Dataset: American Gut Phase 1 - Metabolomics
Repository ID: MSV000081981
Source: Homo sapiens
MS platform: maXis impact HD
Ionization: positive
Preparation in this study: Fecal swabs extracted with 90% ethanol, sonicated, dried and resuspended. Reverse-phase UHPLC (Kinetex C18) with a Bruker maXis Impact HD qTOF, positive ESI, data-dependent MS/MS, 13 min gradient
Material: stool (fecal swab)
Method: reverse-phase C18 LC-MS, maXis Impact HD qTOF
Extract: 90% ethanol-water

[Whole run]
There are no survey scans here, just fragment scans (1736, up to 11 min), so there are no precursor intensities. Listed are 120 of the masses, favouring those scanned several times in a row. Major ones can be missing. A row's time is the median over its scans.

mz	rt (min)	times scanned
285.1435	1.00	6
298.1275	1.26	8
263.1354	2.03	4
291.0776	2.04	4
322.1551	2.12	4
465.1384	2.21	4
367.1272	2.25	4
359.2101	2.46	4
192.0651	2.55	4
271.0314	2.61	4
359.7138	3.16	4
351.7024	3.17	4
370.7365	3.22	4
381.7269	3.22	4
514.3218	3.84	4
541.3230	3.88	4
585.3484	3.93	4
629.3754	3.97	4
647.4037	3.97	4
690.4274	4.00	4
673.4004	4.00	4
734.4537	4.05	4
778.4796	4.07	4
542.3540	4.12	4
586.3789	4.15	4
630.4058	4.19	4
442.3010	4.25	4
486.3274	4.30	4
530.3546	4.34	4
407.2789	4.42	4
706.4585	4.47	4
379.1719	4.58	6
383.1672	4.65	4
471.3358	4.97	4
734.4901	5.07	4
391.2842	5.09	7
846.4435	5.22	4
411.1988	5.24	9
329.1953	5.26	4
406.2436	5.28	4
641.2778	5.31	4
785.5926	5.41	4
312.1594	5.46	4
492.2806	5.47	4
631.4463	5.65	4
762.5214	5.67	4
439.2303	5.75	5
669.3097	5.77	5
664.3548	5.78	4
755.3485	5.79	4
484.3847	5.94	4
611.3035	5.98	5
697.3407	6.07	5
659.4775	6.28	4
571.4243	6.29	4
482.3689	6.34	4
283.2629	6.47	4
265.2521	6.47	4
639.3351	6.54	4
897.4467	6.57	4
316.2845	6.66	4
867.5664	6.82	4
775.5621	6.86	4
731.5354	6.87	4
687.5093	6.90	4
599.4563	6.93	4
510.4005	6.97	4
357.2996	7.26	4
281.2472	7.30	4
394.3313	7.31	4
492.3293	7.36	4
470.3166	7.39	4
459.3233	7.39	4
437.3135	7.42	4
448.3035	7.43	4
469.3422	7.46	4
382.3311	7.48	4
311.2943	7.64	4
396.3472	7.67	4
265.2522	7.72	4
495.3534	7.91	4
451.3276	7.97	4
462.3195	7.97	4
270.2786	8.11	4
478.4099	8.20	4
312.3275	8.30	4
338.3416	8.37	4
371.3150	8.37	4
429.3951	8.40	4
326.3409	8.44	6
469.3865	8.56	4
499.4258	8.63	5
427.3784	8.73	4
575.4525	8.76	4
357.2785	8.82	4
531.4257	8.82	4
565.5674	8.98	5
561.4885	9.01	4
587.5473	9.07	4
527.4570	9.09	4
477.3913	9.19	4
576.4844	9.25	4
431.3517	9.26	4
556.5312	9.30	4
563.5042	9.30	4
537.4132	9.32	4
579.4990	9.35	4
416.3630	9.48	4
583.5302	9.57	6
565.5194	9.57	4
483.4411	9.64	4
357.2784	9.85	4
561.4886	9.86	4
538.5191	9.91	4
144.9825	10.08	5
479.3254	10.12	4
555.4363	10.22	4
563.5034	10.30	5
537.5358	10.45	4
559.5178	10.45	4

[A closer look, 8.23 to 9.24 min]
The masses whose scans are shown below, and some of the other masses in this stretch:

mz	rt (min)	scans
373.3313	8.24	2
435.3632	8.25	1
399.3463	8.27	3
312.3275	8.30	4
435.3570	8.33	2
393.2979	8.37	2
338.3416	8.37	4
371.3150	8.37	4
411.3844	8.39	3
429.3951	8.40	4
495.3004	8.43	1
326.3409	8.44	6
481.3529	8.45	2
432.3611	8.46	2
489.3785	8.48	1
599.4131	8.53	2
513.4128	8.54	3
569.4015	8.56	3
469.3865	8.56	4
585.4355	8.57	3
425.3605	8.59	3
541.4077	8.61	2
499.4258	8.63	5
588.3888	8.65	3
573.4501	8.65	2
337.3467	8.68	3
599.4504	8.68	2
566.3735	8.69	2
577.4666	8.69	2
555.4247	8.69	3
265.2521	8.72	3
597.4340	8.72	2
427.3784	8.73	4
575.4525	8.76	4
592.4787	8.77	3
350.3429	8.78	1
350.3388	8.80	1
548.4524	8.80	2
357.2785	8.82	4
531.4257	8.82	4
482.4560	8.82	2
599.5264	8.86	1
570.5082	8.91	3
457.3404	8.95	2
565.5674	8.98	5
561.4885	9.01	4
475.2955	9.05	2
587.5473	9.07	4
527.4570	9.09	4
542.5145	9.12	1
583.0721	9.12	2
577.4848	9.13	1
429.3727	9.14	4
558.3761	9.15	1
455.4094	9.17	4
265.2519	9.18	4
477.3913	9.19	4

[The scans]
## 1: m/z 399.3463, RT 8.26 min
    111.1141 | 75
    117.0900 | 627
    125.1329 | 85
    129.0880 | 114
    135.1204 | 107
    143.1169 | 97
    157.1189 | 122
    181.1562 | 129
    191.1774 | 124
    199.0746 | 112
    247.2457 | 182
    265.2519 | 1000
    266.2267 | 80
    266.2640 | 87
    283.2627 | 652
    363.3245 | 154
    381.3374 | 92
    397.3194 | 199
Mass differences fit 2 H2O to 363.3245. Assigned ions: 363.3245 C24H43O2+, 283.2627 C18H35O2+, 265.2519 C18H33O+, 117.0900 C6H13O2+. C24H47O4+; most likely C24H46O4 as [M+H]+. No structure assigned. (p = 0.71). Class: Fatty Acyls.
Possible structures for C24H46O4 [M+H]+ (probability): Dilauroyl peroxide, CCCCCCCCCCCC(=O)OOC(=O)CCCCCCCCCCC (21%); 10-hexanoyloxyoctadecanoic acid, CCCCCCCCC(CCCCCCCCC(=O)O)OC(=O)CCCCC (4%); 11-hexanoyloxyoctadecanoic acid, CCCCCCCC(CCCCCCCCCC(=O)O)OC(=O)CCCCC (3%); 12-hexanoyloxyoctadecanoic acid, CCCCCCC(CCCCCCCCCCC(=O)O)OC(=O)CCCCC (3%); something else (69%)

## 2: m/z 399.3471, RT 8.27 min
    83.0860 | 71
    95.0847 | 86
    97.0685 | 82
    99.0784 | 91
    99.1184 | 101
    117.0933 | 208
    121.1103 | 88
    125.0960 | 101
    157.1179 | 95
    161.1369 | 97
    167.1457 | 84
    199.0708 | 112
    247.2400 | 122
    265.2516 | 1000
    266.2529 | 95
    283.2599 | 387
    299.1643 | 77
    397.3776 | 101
Fragment formulas: 265.2516 C18H33O+, 125.0960 C8H13O+, 95.0847 C7H11+. C24H47O4+; most likely C24H46O4 as [M+H]+. No structure assigned. (p = 0.81) Class: Fatty Acyls.

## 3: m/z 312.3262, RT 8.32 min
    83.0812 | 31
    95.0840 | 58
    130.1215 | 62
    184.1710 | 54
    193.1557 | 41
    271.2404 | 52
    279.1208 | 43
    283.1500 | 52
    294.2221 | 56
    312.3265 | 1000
Best ion formula, uncertain: C20H42NO+. A better scan would help confirm this.

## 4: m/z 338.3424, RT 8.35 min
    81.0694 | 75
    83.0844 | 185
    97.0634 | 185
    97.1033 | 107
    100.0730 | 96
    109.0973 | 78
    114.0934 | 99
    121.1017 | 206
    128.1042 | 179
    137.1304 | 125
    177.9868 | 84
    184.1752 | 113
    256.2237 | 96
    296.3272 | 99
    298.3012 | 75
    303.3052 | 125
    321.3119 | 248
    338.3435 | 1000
Mass differences fit H2O + NH3 to 303.3052. Fragments with one fitting formula: 81.0694 C6H9+. No confident formula. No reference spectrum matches.

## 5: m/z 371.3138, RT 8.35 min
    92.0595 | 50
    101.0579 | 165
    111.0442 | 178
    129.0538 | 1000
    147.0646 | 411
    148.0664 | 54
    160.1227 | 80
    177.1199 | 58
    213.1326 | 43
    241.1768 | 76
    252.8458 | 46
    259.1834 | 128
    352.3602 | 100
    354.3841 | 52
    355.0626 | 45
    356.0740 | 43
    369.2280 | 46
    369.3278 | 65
The ion is C22H43O4+. A better scan would help confirm this. (p = 0.95)

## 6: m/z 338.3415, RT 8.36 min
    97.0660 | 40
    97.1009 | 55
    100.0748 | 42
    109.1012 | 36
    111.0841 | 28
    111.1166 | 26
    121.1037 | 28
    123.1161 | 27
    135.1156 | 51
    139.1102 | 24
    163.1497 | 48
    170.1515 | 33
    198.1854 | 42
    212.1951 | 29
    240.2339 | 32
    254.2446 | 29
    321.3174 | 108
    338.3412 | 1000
Assigned ions: 198.1854 C12H24NO+, 123.1161 C9H15+, 111.1166 C8H15+, 109.1012 C8H13+, 100.0748 C5H10NO+, 97.1009 C7H13+. The ion is C22H44NO+.

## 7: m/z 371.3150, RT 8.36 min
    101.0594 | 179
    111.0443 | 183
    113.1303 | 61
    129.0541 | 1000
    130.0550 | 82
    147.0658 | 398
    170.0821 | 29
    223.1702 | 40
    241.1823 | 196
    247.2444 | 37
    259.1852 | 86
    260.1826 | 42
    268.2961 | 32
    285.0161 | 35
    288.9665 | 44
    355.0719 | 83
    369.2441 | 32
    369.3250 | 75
The ion is C22H43O4+. A better scan would help confirm this. (p = 0.94)

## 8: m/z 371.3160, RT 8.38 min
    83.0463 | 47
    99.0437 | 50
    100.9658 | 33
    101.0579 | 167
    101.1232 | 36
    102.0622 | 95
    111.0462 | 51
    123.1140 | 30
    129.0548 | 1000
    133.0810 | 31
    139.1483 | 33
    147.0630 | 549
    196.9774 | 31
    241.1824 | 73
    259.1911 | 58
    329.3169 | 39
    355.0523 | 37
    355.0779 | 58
The ion is C22H43O4+. A better scan would help confirm this. (p = 0.94)

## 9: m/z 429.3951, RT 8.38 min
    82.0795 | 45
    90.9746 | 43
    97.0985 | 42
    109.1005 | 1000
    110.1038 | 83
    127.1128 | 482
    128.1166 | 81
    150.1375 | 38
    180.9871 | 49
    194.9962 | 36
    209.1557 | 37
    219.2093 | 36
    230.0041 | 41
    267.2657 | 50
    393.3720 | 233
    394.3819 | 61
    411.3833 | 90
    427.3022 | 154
The ion is C26H53O4+. A better scan would help confirm this. (p = 0.91)

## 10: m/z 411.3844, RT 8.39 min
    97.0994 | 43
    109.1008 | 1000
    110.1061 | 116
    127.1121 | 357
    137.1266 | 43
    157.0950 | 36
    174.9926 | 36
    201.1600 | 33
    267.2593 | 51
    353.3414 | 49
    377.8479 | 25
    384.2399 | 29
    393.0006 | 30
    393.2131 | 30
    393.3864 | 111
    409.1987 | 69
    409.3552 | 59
The ion is C26H51O3+. A better scan would help confirm this. (p = 0.95)

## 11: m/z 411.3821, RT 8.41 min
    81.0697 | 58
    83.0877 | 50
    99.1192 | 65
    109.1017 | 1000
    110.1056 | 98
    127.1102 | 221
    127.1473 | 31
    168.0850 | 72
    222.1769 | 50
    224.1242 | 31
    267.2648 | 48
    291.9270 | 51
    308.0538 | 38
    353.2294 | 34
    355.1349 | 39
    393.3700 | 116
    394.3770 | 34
Mass differences fit H2O to 393.3700. C26H51O3+; most likely C26H50O3 as [M+H]+. No structure assigned. A better scan would help confirm this. (p = 0.72)

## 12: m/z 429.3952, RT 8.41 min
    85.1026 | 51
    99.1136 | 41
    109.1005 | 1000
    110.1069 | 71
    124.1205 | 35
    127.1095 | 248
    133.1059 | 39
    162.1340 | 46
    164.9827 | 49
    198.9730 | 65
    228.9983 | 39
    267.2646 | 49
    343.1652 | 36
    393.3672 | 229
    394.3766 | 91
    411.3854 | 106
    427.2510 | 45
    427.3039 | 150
Mass differences fit H2O to 411.3854. Best ion formula, uncertain: C26H53O4+. A better scan would help confirm this. (p = 0.88)

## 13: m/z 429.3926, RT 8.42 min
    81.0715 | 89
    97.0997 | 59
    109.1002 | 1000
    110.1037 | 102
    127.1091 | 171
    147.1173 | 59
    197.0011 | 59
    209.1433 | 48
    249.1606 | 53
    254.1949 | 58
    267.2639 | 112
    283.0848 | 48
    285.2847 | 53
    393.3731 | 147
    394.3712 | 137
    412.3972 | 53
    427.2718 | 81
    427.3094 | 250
The ion is C26H53O4+. A better scan would help confirm this. (p = 0.91)

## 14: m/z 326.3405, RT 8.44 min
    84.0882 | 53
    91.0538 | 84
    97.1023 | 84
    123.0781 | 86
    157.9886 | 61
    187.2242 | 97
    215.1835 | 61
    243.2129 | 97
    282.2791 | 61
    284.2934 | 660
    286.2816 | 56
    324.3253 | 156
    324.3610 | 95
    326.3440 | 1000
Mass differences fit C3H6 to 284.2934. Fragments with one fitting formula: 91.0538 C7H7+. Candidate ion formulas, none certain: C21H44NO+ 0.40. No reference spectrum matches.

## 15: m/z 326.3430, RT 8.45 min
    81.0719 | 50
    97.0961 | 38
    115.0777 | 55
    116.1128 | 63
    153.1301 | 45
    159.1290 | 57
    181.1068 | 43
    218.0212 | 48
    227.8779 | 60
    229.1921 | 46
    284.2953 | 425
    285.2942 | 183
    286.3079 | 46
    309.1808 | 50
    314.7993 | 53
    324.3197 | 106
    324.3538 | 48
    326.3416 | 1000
Mass differences fit C3H6 to 284.2953. The ion is C21H44NO+. A better scan would help confirm this.

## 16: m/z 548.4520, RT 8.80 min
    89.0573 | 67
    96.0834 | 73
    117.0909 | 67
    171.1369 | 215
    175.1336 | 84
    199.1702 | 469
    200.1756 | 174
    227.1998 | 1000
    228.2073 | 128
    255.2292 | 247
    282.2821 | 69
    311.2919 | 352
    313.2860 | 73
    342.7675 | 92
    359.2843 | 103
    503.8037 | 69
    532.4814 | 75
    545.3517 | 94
Assigned product ions: 227.1998 C14H27O2+, 171.1369 C10H19O2+, 117.0909 C6H13O2+. Best ion formula, uncertain: C30H62NO7+. (p = 0.84)

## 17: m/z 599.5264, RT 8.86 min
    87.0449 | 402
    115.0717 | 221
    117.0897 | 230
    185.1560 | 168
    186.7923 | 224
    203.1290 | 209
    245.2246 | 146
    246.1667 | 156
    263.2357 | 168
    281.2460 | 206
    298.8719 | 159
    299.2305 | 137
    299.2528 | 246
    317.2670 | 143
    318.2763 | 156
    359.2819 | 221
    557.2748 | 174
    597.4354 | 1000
No confident formula. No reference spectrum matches.

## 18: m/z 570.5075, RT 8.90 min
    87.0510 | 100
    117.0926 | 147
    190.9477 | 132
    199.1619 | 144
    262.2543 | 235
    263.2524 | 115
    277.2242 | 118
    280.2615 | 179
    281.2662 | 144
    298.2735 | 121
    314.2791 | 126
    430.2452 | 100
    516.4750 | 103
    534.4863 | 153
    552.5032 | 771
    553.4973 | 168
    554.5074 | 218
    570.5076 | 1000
Mass differences fit 2 H2O to 534.4863, 3 H2O to 516.4750. Fragment formulas: 534.4863 C34H64NO3+, 516.4750 C34H62NO2+, 298.2735 C18H36NO2+. Best ion formula, uncertain: C34H68NO5+.

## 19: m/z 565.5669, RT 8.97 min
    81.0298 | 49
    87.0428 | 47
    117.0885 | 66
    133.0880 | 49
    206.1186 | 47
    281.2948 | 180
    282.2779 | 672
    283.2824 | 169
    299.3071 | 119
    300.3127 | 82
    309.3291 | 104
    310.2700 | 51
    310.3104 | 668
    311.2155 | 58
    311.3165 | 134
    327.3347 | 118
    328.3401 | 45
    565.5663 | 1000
Likely N-[2-(hexadecanoylamino)ethyl]octadecanamide, CCCCCCCCCCCCCCCCCC(=O)NCCNC(=O)CCCCCCCCCCCCCCC or a close isomer (C36H72N2O2, [M+H]+). (p = 0.74) Class: Fatty Acyls. A better scan would help confirm this.

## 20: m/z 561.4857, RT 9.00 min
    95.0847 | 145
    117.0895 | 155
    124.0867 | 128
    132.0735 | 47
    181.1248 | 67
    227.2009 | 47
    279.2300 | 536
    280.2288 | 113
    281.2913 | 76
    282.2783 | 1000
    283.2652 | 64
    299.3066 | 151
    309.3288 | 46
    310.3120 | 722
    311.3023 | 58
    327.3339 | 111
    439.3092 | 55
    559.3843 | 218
Best ion formula, uncertain: C36H65O4+. A better scan would help confirm this. Much of the strong signal is not assigned to this ion.

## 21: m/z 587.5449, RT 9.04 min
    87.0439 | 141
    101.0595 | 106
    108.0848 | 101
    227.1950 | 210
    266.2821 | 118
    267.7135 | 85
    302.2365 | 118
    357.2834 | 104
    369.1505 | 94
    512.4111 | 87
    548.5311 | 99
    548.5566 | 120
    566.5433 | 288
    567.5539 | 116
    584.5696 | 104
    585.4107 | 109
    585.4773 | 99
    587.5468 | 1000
Fragments with one fitting formula: 101.0595 C5H9O2+, 87.0439 C4H7O2+. No confident formula. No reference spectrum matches.

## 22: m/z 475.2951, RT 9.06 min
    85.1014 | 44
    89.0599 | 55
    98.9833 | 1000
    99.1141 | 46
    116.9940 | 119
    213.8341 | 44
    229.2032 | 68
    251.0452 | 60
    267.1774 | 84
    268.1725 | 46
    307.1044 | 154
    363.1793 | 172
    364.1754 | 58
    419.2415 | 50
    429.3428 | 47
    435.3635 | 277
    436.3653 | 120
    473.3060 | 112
Best ion formula, uncertain: C28H44O4P+. A better scan would help confirm this. (p = 0.75)

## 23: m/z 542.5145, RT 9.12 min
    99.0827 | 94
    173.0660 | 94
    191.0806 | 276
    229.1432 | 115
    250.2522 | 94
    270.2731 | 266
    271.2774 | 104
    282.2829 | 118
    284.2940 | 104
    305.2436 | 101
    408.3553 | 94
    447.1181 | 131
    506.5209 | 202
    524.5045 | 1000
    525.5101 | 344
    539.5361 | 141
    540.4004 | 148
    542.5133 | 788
Mass differences fit H2O to 524.5045. Fragment formulas: 524.5045 C33H66NO3+, 284.2940 C18H38NO+, 250.2522 C17H32N+, 229.1432 C12H21O4+. C33H68NO4+; most likely C33H67NO4 as [M+H]+. No structure assigned. (p = 0.81)

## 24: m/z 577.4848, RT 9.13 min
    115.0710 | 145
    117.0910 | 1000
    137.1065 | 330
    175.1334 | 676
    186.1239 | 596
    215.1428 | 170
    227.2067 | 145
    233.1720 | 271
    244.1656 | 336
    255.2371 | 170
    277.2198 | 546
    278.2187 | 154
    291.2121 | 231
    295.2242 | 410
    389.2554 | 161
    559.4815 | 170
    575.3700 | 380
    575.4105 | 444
Best ion formula, uncertain: C36H65O5+. A better scan would help confirm this.

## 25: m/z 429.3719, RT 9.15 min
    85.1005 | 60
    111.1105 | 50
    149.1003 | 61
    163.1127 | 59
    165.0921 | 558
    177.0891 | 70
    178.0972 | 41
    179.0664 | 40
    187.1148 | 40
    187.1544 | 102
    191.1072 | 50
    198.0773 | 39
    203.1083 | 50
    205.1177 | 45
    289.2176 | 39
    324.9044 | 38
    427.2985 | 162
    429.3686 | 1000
Fragments with one fitting formula: 85.1005 C6H13+. No confident formula. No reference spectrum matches.

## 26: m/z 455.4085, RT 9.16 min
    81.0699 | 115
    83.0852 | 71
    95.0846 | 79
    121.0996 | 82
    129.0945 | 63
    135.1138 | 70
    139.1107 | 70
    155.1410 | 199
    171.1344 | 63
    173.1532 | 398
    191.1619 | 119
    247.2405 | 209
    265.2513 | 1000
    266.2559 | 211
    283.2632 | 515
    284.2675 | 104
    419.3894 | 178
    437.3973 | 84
C28H55O4+; most likely C28H54O4 as [M+H]+. No structure assigned. (p = 0.98). Class: Fatty Acyls.
Possible structures for C28H54O4 [M+H]+ (probability): 12-decanoyloxyoctadecanoic acid, CCCCCCCCCC(=O)OC(CCCCCC)CCCCCCCCCCC(=O)O (11%); FAHFA 28:0, CCCCCCCCCC(=O)OC(CCCCCCCCC)CCCCCCCC(=O)O (10%); something else (79%)

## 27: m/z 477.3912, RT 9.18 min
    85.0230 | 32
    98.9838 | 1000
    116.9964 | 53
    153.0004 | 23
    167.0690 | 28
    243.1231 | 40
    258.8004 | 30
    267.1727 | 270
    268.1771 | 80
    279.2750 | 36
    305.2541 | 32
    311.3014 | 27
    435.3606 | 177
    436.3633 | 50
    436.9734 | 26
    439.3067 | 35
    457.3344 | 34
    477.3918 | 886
Comes out with scan 26, and the two masses fit one molecule, C28H54O4, as [M+H]+ there and [M+Na]+ here. Tentatively 3-dodecanoyloxyhexadecanoic acid, CCCCCCCCCCCCCC(CC(=O)O)OC(=O)CCCCCCCCCCC or a related isomer (C28H54O4, [M+Na]+). (p = 0.61) Class: Fatty Acyls. This ion alone may not settle the call.

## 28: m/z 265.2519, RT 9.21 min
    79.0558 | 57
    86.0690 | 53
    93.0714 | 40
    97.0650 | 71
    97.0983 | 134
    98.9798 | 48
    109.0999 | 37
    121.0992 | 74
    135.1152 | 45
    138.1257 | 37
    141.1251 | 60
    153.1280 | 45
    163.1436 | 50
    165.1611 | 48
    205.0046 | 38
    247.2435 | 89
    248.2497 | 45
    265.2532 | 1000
Fragment formulas: 153.1280 C10H17O+, 97.0650 C6H9O+. The ion is C18H33O+.

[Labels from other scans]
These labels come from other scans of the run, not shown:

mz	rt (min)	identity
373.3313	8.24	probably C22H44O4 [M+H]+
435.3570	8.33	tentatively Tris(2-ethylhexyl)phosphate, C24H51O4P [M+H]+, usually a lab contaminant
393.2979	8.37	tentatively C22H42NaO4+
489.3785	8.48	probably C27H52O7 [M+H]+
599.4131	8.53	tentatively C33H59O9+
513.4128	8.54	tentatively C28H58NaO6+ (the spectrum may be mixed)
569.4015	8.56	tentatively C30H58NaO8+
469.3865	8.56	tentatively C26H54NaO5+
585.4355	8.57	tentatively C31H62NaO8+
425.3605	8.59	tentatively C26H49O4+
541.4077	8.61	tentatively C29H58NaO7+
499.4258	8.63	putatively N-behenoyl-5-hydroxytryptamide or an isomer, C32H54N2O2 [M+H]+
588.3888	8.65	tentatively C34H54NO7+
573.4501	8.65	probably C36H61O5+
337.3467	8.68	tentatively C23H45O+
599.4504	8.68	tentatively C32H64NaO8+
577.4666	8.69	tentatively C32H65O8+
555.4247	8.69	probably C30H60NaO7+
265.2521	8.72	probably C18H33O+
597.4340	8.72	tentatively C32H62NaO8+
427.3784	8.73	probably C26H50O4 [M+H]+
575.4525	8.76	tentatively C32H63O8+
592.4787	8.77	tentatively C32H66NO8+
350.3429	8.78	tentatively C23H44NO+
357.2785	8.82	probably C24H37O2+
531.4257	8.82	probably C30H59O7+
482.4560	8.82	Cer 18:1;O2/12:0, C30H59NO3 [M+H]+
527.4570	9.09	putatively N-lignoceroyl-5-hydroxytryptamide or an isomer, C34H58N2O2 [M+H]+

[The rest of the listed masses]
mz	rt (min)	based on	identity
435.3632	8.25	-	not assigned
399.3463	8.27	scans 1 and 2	probably C24H46O4 [M+H]+
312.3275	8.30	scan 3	tentatively C20H42NO+
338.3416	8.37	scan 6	probably C22H44NO+
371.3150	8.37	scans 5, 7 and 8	probably C22H43O4+
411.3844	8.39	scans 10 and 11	probably C26H50O3 [M+H]+
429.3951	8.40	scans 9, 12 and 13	probably C26H53O4+
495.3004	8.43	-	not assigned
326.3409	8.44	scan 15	probably C21H44NO+
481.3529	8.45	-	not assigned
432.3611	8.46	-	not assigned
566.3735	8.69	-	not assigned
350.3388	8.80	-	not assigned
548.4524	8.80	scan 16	tentatively C30H62NO7+
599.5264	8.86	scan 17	not assigned
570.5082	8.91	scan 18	tentatively C34H68NO5+
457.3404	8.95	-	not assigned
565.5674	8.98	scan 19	likely N-[2-(hexadecanoylamino)ethyl]octadecanamide or an isomer, C36H72N2O2 [M+H]+, usually a lab contaminant
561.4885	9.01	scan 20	tentatively C36H65O4+ (the spectrum may be mixed)
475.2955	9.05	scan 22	tentatively C28H44O4P+
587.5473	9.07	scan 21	not assigned
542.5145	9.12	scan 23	probably C33H67NO4 [M+H]+
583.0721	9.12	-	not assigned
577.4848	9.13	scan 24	tentatively C36H65O5+
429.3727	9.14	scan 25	not assigned
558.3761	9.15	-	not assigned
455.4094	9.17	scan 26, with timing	probably [M+H]+ of the molecule that gives 477.3913 (tentatively 3-dodecanoyloxyhexadecanoic acid or an isomer)
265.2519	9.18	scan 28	probably C18H33O+
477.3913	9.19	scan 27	tentatively 3-dodecanoyloxyhexadecanoic acid or an isomer, C28H54O4 [M+Na]+

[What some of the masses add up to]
- At 9.19 min, 2 masses probably come from one molecule, tentatively 3-dodecanoyloxyhexadecanoic acid or an isomer (C28H54O4): 477.3913 [M+Na]+ and 455.4094 [M+H]+.